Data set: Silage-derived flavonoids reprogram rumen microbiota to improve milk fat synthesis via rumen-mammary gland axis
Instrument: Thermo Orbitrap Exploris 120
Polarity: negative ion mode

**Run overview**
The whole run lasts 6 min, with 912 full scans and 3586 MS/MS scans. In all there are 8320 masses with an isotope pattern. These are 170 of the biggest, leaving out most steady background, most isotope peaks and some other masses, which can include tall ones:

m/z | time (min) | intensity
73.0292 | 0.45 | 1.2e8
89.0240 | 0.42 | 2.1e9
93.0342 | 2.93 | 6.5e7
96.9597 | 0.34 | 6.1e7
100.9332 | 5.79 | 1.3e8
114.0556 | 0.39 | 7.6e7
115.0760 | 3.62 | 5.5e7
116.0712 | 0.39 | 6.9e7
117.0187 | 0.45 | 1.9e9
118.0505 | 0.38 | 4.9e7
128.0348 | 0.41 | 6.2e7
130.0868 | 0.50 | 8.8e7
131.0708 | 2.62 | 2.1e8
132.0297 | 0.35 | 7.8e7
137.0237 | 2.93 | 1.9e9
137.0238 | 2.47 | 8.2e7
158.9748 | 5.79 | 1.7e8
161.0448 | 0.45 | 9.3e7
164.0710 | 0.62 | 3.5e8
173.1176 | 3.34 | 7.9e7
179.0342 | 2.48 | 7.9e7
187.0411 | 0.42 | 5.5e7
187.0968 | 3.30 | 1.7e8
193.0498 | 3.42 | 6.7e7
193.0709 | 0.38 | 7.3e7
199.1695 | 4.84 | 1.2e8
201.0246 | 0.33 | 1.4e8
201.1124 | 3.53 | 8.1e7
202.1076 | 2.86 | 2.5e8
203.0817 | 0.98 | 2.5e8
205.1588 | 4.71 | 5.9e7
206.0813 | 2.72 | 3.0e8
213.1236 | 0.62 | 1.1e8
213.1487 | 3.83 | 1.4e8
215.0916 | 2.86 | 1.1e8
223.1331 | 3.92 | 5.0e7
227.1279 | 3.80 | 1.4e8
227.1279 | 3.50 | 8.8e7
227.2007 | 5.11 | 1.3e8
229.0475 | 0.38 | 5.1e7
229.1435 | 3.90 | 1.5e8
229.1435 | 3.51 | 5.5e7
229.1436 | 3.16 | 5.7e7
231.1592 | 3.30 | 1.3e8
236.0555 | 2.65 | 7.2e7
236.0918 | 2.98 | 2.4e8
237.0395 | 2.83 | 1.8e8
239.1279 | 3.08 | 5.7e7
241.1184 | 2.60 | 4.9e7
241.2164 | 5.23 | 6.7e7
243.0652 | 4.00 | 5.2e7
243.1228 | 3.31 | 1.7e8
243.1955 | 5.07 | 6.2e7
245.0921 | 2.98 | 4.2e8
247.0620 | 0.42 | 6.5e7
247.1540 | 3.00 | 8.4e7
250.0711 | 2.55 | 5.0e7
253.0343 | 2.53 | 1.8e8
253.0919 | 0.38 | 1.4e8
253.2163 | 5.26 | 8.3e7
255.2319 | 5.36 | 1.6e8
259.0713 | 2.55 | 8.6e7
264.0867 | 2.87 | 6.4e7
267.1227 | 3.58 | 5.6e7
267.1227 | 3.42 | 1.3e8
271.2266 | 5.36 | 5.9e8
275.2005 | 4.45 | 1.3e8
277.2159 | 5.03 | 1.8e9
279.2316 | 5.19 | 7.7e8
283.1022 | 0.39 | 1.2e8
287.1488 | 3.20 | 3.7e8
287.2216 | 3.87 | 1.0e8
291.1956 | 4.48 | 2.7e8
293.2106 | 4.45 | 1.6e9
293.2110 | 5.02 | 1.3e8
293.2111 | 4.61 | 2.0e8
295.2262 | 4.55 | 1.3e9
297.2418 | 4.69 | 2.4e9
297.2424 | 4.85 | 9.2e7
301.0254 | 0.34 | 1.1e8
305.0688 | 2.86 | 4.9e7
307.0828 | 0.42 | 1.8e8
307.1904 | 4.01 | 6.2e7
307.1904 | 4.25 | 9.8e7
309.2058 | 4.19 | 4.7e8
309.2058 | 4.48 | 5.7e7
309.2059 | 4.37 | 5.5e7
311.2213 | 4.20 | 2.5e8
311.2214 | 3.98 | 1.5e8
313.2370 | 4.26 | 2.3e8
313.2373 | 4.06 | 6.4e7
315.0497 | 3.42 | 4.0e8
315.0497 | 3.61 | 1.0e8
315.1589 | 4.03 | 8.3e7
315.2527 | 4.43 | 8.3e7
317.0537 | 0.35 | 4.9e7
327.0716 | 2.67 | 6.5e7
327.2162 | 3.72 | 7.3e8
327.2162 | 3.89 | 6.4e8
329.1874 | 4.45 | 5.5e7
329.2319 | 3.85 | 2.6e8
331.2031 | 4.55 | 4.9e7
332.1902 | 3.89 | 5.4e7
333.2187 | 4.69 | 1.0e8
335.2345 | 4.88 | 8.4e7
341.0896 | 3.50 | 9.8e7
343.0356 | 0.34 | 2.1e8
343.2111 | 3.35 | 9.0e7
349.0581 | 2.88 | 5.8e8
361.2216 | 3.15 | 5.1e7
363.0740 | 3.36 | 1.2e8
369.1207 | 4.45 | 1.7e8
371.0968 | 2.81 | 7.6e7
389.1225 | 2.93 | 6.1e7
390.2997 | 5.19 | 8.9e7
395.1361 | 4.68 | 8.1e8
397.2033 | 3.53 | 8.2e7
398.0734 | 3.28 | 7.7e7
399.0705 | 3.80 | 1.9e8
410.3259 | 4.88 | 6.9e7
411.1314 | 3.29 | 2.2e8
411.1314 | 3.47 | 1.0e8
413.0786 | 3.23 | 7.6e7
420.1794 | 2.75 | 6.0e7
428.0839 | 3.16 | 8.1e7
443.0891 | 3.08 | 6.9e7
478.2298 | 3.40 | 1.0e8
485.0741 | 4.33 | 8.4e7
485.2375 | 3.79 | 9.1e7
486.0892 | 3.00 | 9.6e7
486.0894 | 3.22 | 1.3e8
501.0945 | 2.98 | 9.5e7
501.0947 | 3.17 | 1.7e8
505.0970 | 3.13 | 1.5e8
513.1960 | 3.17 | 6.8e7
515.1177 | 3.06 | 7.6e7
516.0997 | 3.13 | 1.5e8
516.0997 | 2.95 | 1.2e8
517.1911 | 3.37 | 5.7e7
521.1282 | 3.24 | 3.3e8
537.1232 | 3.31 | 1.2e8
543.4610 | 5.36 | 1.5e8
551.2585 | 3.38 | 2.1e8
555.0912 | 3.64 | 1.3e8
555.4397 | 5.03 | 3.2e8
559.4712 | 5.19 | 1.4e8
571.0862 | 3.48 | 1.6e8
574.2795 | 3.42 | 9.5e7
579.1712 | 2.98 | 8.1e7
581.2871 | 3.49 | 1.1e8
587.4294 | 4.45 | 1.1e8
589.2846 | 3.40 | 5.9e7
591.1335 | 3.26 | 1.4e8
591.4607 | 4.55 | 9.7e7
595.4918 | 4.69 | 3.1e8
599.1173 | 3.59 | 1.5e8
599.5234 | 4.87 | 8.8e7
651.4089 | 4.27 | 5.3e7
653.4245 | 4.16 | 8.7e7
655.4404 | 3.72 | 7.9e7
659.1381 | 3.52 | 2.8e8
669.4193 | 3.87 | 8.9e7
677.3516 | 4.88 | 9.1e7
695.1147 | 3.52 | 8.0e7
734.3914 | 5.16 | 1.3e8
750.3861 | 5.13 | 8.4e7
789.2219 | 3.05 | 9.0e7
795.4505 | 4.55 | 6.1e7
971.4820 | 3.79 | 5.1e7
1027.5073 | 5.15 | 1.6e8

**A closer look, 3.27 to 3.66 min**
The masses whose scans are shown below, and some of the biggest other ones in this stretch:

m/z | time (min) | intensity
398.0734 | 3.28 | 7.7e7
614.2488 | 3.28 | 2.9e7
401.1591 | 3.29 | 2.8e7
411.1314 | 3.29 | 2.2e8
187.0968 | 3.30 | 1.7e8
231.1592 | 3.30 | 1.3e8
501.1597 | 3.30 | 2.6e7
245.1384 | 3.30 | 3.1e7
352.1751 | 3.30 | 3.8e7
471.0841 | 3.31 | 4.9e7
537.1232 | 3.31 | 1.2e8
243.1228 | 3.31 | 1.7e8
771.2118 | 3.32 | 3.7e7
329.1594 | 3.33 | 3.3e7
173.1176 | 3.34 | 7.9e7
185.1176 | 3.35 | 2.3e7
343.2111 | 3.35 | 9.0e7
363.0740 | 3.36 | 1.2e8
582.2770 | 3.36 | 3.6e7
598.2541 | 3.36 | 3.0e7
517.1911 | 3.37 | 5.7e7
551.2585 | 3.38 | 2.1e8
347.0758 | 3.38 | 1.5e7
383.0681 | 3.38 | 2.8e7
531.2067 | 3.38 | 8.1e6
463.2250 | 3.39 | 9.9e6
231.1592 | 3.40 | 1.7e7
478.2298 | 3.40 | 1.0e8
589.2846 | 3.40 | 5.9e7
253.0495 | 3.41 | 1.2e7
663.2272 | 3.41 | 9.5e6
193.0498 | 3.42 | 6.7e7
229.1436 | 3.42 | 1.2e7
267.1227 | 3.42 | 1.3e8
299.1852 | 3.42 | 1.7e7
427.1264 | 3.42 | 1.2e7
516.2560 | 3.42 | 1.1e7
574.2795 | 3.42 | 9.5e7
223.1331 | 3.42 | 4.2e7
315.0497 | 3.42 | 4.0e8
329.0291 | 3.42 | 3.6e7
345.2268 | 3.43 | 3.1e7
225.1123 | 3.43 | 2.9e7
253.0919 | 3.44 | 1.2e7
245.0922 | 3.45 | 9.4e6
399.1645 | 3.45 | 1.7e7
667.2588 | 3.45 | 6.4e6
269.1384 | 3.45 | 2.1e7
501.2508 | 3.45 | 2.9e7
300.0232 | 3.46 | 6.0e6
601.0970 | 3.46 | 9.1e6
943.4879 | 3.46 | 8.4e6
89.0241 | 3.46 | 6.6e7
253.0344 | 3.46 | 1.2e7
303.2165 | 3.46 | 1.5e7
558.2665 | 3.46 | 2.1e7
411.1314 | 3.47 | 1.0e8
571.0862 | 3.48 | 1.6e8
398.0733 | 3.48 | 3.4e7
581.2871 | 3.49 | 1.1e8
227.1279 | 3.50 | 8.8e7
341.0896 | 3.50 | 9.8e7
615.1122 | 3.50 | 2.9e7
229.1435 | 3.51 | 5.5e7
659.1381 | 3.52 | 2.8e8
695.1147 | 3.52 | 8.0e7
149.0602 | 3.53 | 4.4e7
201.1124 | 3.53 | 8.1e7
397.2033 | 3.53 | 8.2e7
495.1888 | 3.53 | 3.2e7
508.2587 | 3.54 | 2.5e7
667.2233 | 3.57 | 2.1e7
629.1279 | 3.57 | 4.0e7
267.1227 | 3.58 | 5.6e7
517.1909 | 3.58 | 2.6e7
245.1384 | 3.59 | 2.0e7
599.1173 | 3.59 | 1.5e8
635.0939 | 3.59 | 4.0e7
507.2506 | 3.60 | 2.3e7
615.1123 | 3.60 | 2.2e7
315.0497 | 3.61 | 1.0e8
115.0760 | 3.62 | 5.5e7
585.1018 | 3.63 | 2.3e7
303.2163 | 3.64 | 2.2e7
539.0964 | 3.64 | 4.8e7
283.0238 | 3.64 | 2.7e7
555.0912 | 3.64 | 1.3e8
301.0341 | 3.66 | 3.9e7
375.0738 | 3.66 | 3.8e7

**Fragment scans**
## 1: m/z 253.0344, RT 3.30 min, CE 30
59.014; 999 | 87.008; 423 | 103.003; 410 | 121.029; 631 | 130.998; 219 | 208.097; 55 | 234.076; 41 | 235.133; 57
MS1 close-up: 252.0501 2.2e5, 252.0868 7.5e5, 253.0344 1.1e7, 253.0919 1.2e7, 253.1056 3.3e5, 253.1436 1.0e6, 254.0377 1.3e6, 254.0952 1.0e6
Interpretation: Ion formula C11H9O7-; adduct and structure open. Class: Benzene and substituted derivatives.
Annotated peaks:
m/z 59.014 C2H3O2-
m/z 87.008 C3H3O3-
m/z 103.003 C3H3O4-
m/z 121.029 C7H5O2-
m/z 130.998 C4H3O5-

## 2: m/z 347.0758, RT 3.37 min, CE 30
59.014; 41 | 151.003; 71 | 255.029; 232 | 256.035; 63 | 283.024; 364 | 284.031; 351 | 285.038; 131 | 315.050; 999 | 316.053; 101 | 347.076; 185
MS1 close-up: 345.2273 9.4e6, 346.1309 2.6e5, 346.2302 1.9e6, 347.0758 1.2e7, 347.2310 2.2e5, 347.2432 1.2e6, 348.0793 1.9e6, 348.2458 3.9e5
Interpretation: C17H15O8-; most likely C17H16O8 as [M-H]-. No structure assigned.
Chance of each structure for C17H16O8 [M-H]-:
COC1(O)C(=O)c2c(O)cc(O)cc2OC1(OC)c1ccc(O)cc1 (in silico), p=19%
something else, p=81%
Annotated peaks:
m/z 59.014 C2H3O2-
m/z 284.031 C15H8O6-•
m/z 315.050 C16H11O7- (loss of CH4O)
m/z 347.076 precursor

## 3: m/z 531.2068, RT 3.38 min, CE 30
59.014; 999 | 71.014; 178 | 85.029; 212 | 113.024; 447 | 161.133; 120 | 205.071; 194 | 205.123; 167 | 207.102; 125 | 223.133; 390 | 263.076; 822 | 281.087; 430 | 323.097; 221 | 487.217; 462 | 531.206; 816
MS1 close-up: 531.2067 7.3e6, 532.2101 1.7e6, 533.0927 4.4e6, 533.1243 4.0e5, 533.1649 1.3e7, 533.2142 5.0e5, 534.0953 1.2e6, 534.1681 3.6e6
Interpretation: C24H35O13-; most likely C24H36O13 as [M-H]-. No structure assigned.
Annotated peaks:
m/z 59.014 C2H3O2-
m/z 71.014 C3H3O2-
m/z 85.029 C4H5O2-
m/z 113.024 C5H5O3-
m/z 161.133 C12H17-
m/z 205.071 C8H13O6-
m/z 205.123 C13H17O2-
m/z 207.102 C12H15O3-
m/z 223.133 C13H19O3-
m/z 263.076 C10H15O8-
m/z 281.087 C10H17O9-
m/z 323.097 C12H19O10-
m/z 487.217 C23H35O11- (loss of CO2)
m/z 531.206 precursor

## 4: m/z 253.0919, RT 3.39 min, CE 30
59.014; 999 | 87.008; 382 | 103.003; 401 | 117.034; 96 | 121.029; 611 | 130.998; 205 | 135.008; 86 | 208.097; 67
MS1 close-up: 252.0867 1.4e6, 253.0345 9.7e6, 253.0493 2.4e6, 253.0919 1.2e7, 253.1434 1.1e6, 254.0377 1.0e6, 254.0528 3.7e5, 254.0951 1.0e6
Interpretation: Ion formula C9H17O8-; adduct and structure open.
Chance of each structure for C7H14O6 [M+CH3COO]-:
Quebrachitol, COC1C(O)C(O)C(O)C(O)C1O, p=10%
Methyl beta-galactoside, COC1OC(CO)C(O)C(O)C1O, p=4%
something else, p=86%
Annotated peaks:
m/z 59.014 C2H3O2-
m/z 87.008 C3H3O3-
m/z 103.003 C3H3O4-
m/z 117.034 C8H5O-
m/z 121.029 C7H5O2-
m/z 130.998 C4H3O5-

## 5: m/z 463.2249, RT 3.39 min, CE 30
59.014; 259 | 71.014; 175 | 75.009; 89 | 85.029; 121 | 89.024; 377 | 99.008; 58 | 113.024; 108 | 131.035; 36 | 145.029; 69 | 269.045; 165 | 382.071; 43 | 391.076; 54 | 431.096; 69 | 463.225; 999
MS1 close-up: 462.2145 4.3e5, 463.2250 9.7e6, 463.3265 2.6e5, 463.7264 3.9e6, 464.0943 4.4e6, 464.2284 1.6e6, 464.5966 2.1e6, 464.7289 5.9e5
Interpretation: Reads as multiply charged ion. Another ion of the same compound would help confirm this.

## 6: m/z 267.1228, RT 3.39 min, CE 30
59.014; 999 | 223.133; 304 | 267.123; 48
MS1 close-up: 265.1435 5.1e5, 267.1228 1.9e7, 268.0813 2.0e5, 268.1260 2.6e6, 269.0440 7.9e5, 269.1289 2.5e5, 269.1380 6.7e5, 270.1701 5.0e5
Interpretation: Ion formula C14H19O5-; adduct and structure open.
Annotated peaks:
m/z 59.014 C2H3O2-
m/z 223.133 C13H19O3- (loss of CO2)
m/z 267.123 precursor

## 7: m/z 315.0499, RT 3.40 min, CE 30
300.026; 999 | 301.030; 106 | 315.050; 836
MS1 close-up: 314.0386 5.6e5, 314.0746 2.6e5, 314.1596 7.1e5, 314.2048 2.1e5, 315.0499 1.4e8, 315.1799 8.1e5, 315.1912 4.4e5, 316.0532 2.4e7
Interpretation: Likely Isorhamnetin, COc1cc(-c2oc3cc(O)cc(O)c3c(=O)c2O)ccc1O or a close isomer (C16H12O7, [M-H]-). Class: Flavonoids.
Chance of each structure for C16H12O7 [M-H]-:
Isorhamnetin, COc1cc(-c2oc3cc(O)cc(O)c3c(=O)c2O)ccc1O, p=29%
Tamarixetin, COc1ccc(-c2oc3cc(O)cc(O)c3c(=O)c2O)cc1O, p=14%
3-O-methylquercetin, COc1c(-c2ccc(O)c(O)c2)oc2cc(O)cc(O)c2c1=O, p=3%
something else, p=54%
Annotated peaks:
m/z 300.026 C15H8O7-•
m/z 315.050 precursor

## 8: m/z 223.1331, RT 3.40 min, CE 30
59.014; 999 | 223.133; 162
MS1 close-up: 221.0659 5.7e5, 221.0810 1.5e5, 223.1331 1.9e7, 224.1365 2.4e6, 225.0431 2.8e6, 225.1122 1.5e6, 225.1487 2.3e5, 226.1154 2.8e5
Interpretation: Appears at about the same time as scan 6, which has this ion among its fragments, so it may be a piece formed before the scan. Going by this scan only: C13H19O3-; most likely C13H20O3 as [M-H]-. No structure assigned.
Annotated peaks:
m/z 59.014 C2H3O2-
m/z 223.133 precursor

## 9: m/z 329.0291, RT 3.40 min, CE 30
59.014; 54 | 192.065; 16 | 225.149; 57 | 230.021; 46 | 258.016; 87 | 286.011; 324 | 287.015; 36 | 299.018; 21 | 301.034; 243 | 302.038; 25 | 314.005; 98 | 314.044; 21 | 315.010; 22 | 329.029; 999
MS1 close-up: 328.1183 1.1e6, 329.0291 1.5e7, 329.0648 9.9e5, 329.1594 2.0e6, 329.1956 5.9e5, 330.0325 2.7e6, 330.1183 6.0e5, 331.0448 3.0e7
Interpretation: C16H9O8-; most likely C16H10O8 as [M-H]-. No structure assigned.
Annotated peaks:
m/z 301.034 C15H9O7- (loss of CO)
m/z 329.029 precursor

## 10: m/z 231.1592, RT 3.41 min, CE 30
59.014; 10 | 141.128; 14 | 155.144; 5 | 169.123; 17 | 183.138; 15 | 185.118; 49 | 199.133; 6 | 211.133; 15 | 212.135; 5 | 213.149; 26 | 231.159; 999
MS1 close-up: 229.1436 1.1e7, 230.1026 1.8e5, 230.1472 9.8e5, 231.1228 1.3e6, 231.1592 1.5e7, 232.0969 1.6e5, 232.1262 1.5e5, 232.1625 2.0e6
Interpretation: C12H23O4-; most likely C12H24O4 as [M-H]-. No structure assigned.
Chance of each structure for C12H24O4 [M-H]-:
O=C(O)CCCCCCCCC(O)CCO (in silico), p=12%
10,11-dihydroxydodecanoic acid, CC(O)C(O)CCCCCCCCC(=O)O, p=8%
11,12-dihydroxydodecanoic acid, O=C(O)CCCCCCCCCC(O)CO, p=5%
something else, p=75%
Annotated peaks:
m/z 59.014 C2H3O2-
m/z 141.128 C9H17O- (loss of C3H6O3)
m/z 155.144 C10H19O- (loss of C2H4O3)
m/z 169.123 C10H17O2- (loss of C2H6O2)
m/z 183.138 C11H19O2- (loss of CH4O2)
m/z 185.118 C10H17O3- (loss of C2H6O)
m/z 199.133 C11H19O3- (loss of CH4O)
m/z 213.149 C12H21O3- (loss of H2O)
m/z 231.159 precursor

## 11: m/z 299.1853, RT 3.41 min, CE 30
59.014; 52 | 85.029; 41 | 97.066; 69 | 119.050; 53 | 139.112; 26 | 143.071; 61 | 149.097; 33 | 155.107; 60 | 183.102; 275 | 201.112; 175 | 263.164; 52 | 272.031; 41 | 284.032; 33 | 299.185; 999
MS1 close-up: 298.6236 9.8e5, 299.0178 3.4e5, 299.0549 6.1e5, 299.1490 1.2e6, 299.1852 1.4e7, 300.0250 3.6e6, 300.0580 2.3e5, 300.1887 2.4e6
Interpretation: Ion formula C16H27O5-; adduct and structure open. Class: Fatty Acyls.
Annotated peaks:
m/z 59.014 C2H3O2-
m/z 85.029 C4H5O2-
m/z 97.066 C6H9O-
m/z 119.050 C8H7O-
m/z 139.112 C9H15O-
m/z 143.071 C7H11O3-
m/z 149.097 C10H13O-
m/z 155.107 C9H15O2-
m/z 183.102 C10H15O3-
m/z 201.112 C10H17O4- (loss of C6H10O)
m/z 263.164 C16H23O3- (loss of 2 H2O)
m/z 299.185 precursor

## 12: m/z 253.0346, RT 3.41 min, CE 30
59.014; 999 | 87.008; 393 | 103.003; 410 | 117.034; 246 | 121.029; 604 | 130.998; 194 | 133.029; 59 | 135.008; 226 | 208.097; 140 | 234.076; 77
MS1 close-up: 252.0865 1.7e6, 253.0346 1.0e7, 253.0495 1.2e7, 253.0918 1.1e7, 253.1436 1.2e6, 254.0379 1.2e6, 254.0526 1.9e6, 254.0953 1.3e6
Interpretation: Tentatively Benzoyl meso-tartaric acid, O=C(OC(C(=O)O)C(O)C(=O)O)c1ccccc1 (C11H10O7, [M-H]-). The spectrum may be mixed.
Chance of each structure for C11H10O7 [M-H]-:
Benzoyl meso-tartaric acid, O=C(OC(C(=O)O)C(O)C(=O)O)c1ccccc1, p=64%
4-benzoyloxy-2,3-dihydroxy-4-oxobutanoic acid, O=C(OC(=O)C(O)C(O)C(=O)O)c1ccccc1, p=8%
something else, p=28%
Annotated peaks:
m/z 59.014 C2H3O2-
m/z 87.008 C3H3O3-
m/z 103.003 C3H3O4-
m/z 117.034 C8H5O-
m/z 121.029 C7H5O2-
m/z 130.998 C4H3O5-
m/z 133.029 C8H5O2-

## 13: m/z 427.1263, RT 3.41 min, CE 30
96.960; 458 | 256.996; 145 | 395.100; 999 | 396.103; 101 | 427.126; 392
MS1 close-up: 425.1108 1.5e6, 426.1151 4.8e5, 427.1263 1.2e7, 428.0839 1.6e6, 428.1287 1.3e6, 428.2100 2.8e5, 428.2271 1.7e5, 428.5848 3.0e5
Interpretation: Ion formula probably C16H27O11S-. Another ion of the same compound would help confirm this.
Annotated peaks:
m/z 96.960 HO4S-
m/z 256.996 C6H9O9S-
m/z 395.100 C15H23O10S- (loss of CH4O)
m/z 427.126 precursor

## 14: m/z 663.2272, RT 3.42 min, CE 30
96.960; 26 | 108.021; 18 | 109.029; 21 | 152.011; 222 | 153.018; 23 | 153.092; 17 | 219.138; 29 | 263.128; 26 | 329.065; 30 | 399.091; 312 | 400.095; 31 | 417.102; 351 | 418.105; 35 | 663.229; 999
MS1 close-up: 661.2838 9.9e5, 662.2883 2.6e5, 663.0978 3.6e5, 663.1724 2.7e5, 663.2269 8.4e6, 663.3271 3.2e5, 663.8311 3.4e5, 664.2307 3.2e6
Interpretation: C32H39O15-; most likely C32H40O15 as [M-H]-. No structure assigned.
Annotated peaks:
m/z 109.029 C6H5O2-
m/z 152.011 C7H4O4-•
m/z 153.018 C7H5O4-
m/z 153.092 C9H13O2-
m/z 219.138 C14H19O2-
m/z 263.128 C15H19O4-
m/z 329.065 C17H13O7-
m/z 399.091 C17H19O11-
m/z 417.102 C17H21O12-
m/z 663.229 precursor

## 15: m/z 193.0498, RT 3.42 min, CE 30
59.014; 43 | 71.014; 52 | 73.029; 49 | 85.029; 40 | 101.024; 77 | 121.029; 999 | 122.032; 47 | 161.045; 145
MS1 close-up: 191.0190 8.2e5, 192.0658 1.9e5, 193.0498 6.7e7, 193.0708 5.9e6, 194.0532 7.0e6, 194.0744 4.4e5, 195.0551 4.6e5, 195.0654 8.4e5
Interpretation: Ion formula C10H9O4-; adduct and structure open. May be an in-source fragment.
Annotated peaks:
m/z 59.014 C2H3O2-
m/z 71.014 C3H3O2-
m/z 73.029 C3H5O2-
m/z 85.029 C4H5O2-
m/z 101.024 C4H5O3- (loss of C6H4O)
m/z 121.029 C7H5O2- (loss of C3H4O2)

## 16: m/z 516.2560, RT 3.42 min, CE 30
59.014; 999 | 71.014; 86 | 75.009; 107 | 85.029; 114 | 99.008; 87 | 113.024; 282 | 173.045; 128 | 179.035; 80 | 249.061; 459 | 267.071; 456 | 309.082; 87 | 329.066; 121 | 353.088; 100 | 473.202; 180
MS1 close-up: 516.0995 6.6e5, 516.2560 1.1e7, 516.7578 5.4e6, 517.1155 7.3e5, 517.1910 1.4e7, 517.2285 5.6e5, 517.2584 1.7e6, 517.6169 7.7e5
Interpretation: Reads as multiply charged ion. Another ion of the same compound would help confirm this.

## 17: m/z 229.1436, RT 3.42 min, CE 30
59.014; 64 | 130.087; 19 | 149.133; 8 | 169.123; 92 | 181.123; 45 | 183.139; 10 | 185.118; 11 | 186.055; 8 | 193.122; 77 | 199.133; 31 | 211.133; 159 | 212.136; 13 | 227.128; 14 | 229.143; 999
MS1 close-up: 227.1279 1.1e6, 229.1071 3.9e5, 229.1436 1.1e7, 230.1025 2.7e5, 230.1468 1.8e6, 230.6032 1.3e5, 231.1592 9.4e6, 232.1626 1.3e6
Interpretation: Ion formula C12H21O4-; adduct and structure open.
Annotated peaks:
m/z 59.014 C2H3O2-
m/z 149.133 C11H17- (loss of CH4O4)
m/z 169.123 C10H17O2- (loss of C2H4O2)
m/z 181.123 C11H17O2- (loss of CH4O2)
m/z 183.139 C11H19O2- (loss of CH2O2)
m/z 185.118 C10H17O3- (loss of C2H4O)
m/z 193.122 C12H17O2- (loss of 2 H2O)
m/z 199.133 C11H19O3- (loss of CH2O)
m/z 211.133 C12H19O3- (loss of H2O)
m/z 229.143 precursor

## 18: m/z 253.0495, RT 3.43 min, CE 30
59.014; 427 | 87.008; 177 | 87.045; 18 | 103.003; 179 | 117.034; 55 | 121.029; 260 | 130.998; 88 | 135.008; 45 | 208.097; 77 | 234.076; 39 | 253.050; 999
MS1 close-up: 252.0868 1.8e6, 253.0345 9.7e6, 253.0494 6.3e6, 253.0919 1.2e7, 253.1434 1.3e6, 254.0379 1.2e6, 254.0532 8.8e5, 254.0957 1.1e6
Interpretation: Ion formula C15H9O4-; adduct and structure open. Class: Flavonoids. The spectrum may be mixed.
Annotated peaks:
m/z 87.008 C3H3O3-
m/z 103.003 C3H3O4-
m/z 117.034 C8H5O-
m/z 121.029 C7H5O2-
m/z 253.050 precursor

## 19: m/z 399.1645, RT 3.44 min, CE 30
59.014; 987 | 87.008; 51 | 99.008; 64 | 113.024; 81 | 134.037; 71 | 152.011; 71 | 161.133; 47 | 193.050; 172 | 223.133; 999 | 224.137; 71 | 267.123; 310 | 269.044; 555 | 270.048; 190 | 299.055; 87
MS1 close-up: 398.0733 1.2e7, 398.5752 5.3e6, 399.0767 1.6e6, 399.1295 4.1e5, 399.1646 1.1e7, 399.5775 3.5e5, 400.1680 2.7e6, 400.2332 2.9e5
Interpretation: Ion formula probably C19H27O9-.
Annotated peaks:
m/z 59.014 C2H3O2-
m/z 87.008 C3H3O3-
m/z 99.008 C4H3O3-
m/z 113.024 C5H5O3-
m/z 161.133 C12H17-
m/z 193.050 C10H9O4-
m/z 223.133 C13H19O3-
m/z 267.123 C14H19O5-

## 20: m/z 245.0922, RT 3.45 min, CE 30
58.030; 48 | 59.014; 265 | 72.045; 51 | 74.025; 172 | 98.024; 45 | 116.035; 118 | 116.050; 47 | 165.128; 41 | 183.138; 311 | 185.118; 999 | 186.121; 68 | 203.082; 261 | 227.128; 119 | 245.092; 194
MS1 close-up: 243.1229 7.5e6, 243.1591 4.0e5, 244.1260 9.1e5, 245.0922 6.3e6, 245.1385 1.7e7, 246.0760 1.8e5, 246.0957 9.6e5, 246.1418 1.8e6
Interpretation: Ion formula C13H13N2O3-; adduct and structure open. The spectrum may be mixed.

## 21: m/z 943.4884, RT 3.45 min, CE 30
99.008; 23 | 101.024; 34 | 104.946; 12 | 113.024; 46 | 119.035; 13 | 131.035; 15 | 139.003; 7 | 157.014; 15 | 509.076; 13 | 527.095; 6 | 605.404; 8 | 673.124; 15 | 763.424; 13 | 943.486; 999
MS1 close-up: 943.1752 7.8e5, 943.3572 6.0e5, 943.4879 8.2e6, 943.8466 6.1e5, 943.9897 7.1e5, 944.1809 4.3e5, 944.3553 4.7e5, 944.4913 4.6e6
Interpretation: C47H75O19-; most likely C47H76O19 as [M-H]-. No structure assigned.
Annotated peaks:
m/z 99.008 C4H3O3-
m/z 101.024 C4H5O3-
m/z 113.024 C5H5O3-
m/z 119.035 C4H7O4-
m/z 131.035 C5H7O4-
m/z 157.014 C6H5O5-
m/z 509.076 C18H21O17-
m/z 605.404 C35H57O8-
m/z 763.424 C41H63O13-
m/z 943.486 precursor

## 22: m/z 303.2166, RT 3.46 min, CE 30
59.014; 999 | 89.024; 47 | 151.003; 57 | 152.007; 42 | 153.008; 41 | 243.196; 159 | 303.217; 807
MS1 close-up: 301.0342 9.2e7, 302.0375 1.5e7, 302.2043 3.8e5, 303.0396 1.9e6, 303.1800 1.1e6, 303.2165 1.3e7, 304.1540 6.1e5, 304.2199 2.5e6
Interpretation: Ion formula C16H31O5-; adduct and structure open.
Annotated peaks:
m/z 59.014 C2H3O2-
m/z 89.024 C3H5O3-
m/z 243.196 C14H27O3- (loss of C2H4O2)
m/z 303.217 precursor

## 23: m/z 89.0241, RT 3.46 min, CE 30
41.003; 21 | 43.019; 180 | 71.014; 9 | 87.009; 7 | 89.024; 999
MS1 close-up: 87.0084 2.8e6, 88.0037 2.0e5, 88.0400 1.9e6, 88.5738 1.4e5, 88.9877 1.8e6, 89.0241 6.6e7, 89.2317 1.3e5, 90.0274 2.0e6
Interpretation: Ion formula C3H5O3-; adduct and structure open.
Annotated peaks:
m/z 41.003 C2HO- (loss of CH4O2)
m/z 43.019 C2H3O- (loss of CH2O2)
m/z 71.014 C3H3O2- (loss of H2O)
m/z 89.024 precursor

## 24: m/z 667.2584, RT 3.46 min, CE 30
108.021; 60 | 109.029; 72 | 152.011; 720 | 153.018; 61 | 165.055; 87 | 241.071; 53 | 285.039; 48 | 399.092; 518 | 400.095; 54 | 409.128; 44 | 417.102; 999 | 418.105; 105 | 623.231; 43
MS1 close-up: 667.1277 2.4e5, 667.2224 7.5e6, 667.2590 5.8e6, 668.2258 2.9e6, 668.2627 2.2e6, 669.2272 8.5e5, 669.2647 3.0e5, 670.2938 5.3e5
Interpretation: Ion formula probably C32H43O15-. The spectrum may be mixed.
Annotated peaks:
m/z 109.029 C6H5O2-
m/z 152.011 C7H4O4-•
m/z 165.055 C9H9O3-
m/z 241.071 C11H13O6-
m/z 285.039 C15H9O6-
m/z 399.092 C17H19O11-
m/z 417.102 C17H21O12-
m/z 623.231 C30H39O14- (loss of C2H4O)

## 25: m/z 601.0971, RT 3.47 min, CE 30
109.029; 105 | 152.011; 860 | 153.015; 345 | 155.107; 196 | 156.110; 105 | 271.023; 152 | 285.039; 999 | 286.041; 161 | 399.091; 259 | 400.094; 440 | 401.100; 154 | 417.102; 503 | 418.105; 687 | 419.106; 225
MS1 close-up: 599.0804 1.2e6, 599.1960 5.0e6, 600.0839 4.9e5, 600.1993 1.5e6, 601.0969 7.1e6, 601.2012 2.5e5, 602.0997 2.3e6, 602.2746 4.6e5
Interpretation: Small ions: 155.107 C9H15O2-, 109.029 C6H5O2-.

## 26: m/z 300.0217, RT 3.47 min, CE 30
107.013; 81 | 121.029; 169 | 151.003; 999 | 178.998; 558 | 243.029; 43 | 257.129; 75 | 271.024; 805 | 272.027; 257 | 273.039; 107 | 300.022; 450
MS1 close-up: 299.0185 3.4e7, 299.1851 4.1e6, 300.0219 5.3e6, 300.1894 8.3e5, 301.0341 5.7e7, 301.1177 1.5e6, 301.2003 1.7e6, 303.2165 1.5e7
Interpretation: C15H7O7-; most likely C15H8O7 as [M-H]-. No structure assigned. The selected precursor is its M+1 isotope peak.

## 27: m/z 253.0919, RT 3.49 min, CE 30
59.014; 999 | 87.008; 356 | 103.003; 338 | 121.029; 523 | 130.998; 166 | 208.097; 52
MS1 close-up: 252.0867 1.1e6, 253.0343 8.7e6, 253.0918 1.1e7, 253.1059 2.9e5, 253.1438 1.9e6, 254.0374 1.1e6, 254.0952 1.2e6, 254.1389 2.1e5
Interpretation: Ion formula C9H17O8-; adduct and structure open.
Chance of each structure for C7H14O6 [M+CH3COO]-:
Quebrachitol, COC1C(O)C(O)C(O)C(O)C1O, p=10%
Methyl beta-galactoside, COC1OC(CO)C(O)C(O)C1O, p=4%
something else, p=86%
Annotated peaks:
m/z 59.014 C2H3O2-
m/z 87.008 C3H3O3-
m/z 103.003 C3H3O4-
m/z 121.029 C7H5O2-
m/z 130.998 C4H3O5-

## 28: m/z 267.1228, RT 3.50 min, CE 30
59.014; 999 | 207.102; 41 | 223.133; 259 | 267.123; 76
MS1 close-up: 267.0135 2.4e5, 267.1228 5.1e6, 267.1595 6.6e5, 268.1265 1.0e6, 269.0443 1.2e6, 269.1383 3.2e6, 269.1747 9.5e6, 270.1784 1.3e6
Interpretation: Ion formula C14H19O5-; adduct and structure open.
Annotated peaks:
m/z 59.014 C2H3O2-
m/z 207.102 C12H15O3- (loss of C2H4O2)
m/z 223.133 C13H19O3- (loss of CO2)
m/z 267.123 precursor

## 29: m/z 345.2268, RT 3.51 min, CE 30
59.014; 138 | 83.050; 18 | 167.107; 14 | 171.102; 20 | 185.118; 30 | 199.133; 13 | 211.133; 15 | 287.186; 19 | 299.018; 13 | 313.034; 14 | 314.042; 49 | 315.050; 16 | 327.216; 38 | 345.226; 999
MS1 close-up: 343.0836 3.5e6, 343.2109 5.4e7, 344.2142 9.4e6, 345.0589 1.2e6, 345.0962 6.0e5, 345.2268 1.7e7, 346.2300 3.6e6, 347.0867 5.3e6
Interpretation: C18H33O6-; most likely C18H34O6 as [M-H]-. No structure assigned.
Annotated peaks:
m/z 59.014 C2H3O2-
m/z 83.050 C5H7O-
m/z 167.107 C10H15O2-
m/z 171.102 C9H15O3-
m/z 185.118 C10H17O3-
m/z 199.133 C11H19O3-
m/z 211.133 C12H19O3-
m/z 287.186 C15H27O5- (loss of C3H6O)
m/z 327.216 C18H31O5- (loss of H2O)
m/z 345.226 precursor

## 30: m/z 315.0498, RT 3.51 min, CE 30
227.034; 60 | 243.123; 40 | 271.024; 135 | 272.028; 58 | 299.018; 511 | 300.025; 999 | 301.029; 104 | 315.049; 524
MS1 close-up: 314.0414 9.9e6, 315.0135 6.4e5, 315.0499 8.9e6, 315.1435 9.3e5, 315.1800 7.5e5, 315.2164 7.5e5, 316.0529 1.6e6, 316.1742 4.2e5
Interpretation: Ion formula C16H11O7-; adduct and structure open.

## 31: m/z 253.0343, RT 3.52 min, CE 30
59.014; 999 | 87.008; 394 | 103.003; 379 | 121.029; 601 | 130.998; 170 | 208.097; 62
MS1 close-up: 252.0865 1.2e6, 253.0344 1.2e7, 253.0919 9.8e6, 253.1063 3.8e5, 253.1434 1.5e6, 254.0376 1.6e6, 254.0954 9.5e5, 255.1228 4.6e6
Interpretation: Tentatively Benzoyl meso-tartaric acid, O=C(OC(C(=O)O)C(O)C(=O)O)c1ccccc1 (C11H10O7, [M-H]-). Class: Benzene and substituted derivatives.
Chance of each structure for C11H10O7 [M-H]-:
Benzoyl meso-tartaric acid, O=C(OC(C(=O)O)C(O)C(=O)O)c1ccccc1, p=67%
4-benzoyloxy-2,3-dihydroxy-4-oxobutanoic acid, O=C(OC(=O)C(O)C(O)C(=O)O)c1ccccc1, p=8%
something else, p=25%
Annotated peaks:
m/z 59.014 C2H3O2-
m/z 87.008 C3H3O3-
m/z 103.003 C3H3O4-
m/z 121.029 C7H5O2-
m/z 130.998 C4H3O5-

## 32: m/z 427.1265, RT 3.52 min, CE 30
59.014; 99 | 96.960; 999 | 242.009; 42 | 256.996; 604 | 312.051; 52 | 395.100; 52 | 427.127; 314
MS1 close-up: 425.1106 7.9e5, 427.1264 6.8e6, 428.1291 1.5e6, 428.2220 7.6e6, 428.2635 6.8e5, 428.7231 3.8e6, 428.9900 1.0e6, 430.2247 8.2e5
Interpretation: Ion formula probably C16H27O11S-.
Annotated peaks:
m/z 59.014 C2H3O2-
m/z 96.960 HO4S-
m/z 256.996 C6H9O9S-
m/z 395.100 C15H23O10S- (loss of CH4O)
m/z 427.127 precursor

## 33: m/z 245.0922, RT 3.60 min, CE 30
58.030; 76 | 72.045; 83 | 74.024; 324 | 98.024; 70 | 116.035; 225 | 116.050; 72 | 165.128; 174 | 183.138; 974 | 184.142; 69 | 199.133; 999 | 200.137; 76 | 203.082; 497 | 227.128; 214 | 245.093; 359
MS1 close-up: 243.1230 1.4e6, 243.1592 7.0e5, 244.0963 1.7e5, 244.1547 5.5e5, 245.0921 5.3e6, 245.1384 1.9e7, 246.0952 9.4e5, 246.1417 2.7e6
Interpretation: Ion formula C13H13N2O3-; adduct and structure open. The spectrum may be mixed.

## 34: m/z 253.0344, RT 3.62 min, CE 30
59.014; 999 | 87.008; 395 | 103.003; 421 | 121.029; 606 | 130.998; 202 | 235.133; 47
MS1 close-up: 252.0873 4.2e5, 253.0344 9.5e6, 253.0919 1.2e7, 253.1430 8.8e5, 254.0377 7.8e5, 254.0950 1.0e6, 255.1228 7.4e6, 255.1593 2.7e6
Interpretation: Ion formula C11H9O7-; adduct and structure open.
Annotated peaks:
m/z 59.014 C2H3O2-
m/z 87.008 C3H3O3-
m/z 103.003 C3H3O4-
m/z 121.029 C7H5O2-
m/z 130.998 C4H3O5-

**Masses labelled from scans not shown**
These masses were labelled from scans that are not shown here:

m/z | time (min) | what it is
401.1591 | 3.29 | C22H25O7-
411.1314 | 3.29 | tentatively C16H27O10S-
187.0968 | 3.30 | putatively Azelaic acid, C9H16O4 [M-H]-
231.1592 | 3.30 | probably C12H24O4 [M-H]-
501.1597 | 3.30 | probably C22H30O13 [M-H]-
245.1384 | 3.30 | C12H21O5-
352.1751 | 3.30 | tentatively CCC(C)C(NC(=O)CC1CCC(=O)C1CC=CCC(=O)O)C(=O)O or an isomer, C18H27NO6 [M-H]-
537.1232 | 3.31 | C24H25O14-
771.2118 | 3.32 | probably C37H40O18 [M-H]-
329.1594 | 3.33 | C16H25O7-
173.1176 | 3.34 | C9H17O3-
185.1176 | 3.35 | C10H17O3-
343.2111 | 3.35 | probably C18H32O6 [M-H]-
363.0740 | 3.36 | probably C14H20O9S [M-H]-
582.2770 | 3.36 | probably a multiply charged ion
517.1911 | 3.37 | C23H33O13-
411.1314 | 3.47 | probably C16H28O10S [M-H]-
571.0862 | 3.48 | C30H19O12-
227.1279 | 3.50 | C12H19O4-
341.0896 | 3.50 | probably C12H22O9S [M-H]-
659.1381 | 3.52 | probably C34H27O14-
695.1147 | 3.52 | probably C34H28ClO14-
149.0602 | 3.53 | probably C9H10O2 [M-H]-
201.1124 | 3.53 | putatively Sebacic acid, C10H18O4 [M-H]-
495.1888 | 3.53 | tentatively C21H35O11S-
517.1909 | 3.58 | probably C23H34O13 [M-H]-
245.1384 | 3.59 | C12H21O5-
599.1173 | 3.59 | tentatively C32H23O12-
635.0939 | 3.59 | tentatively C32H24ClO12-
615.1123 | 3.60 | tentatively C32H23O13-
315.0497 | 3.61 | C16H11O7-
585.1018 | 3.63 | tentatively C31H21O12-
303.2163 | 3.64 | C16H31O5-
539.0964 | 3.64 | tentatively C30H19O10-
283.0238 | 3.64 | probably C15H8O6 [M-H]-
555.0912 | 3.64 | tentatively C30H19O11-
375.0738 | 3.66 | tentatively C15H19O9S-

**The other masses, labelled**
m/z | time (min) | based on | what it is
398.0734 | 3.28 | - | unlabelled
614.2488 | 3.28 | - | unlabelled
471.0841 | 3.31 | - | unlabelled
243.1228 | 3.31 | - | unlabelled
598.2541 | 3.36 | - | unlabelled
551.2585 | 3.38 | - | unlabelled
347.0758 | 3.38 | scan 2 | probably C17H16O8 [M-H]-
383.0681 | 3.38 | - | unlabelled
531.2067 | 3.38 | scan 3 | probably C24H36O13 [M-H]-
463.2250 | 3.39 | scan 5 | probably a multiply charged ion
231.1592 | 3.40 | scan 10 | probably C12H24O4 [M-H]-
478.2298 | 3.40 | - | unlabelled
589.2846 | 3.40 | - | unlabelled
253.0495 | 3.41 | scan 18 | C15H9O4- (the spectrum may be mixed)
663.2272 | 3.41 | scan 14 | probably C32H40O15 [M-H]-
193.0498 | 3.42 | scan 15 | C10H9O4-
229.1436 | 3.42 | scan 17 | C12H21O4-
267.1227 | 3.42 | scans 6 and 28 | C14H19O5-
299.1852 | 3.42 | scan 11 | C16H27O5-
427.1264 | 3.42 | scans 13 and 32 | tentatively C16H27O11S-
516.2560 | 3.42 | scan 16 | probably a multiply charged ion
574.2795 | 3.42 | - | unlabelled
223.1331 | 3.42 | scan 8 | probably C13H20O3 [M-H]-
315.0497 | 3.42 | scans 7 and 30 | likely Isorhamnetin or an isomer, C16H12O7 [M-H]-
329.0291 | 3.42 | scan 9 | probably C16H10O8 [M-H]-
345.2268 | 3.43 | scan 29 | probably C18H34O6 [M-H]-
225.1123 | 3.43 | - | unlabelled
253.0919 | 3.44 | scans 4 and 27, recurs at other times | C9H17O8- (perhaps background, or a peak's tail)
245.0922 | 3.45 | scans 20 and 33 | probably C13H13N2O3- (the spectrum may be mixed)
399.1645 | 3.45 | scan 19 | tentatively C19H27O9-
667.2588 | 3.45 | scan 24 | tentatively C32H43O15- (the spectrum may be mixed)
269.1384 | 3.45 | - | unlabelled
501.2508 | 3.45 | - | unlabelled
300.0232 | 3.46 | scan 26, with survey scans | probably an isotope peak of 299.0186
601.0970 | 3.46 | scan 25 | unlabelled
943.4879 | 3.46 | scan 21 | probably C47H76O19 [M-H]-
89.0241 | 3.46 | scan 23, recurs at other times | C3H5O3- (perhaps background, or a peak's tail)
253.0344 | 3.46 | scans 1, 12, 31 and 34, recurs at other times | tentatively Benzoyl meso-tartaric acid, C11H10O7 [M-H]- (the spectrum may be mixed) (perhaps background, or a peak's tail)
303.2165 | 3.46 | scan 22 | C16H31O5-
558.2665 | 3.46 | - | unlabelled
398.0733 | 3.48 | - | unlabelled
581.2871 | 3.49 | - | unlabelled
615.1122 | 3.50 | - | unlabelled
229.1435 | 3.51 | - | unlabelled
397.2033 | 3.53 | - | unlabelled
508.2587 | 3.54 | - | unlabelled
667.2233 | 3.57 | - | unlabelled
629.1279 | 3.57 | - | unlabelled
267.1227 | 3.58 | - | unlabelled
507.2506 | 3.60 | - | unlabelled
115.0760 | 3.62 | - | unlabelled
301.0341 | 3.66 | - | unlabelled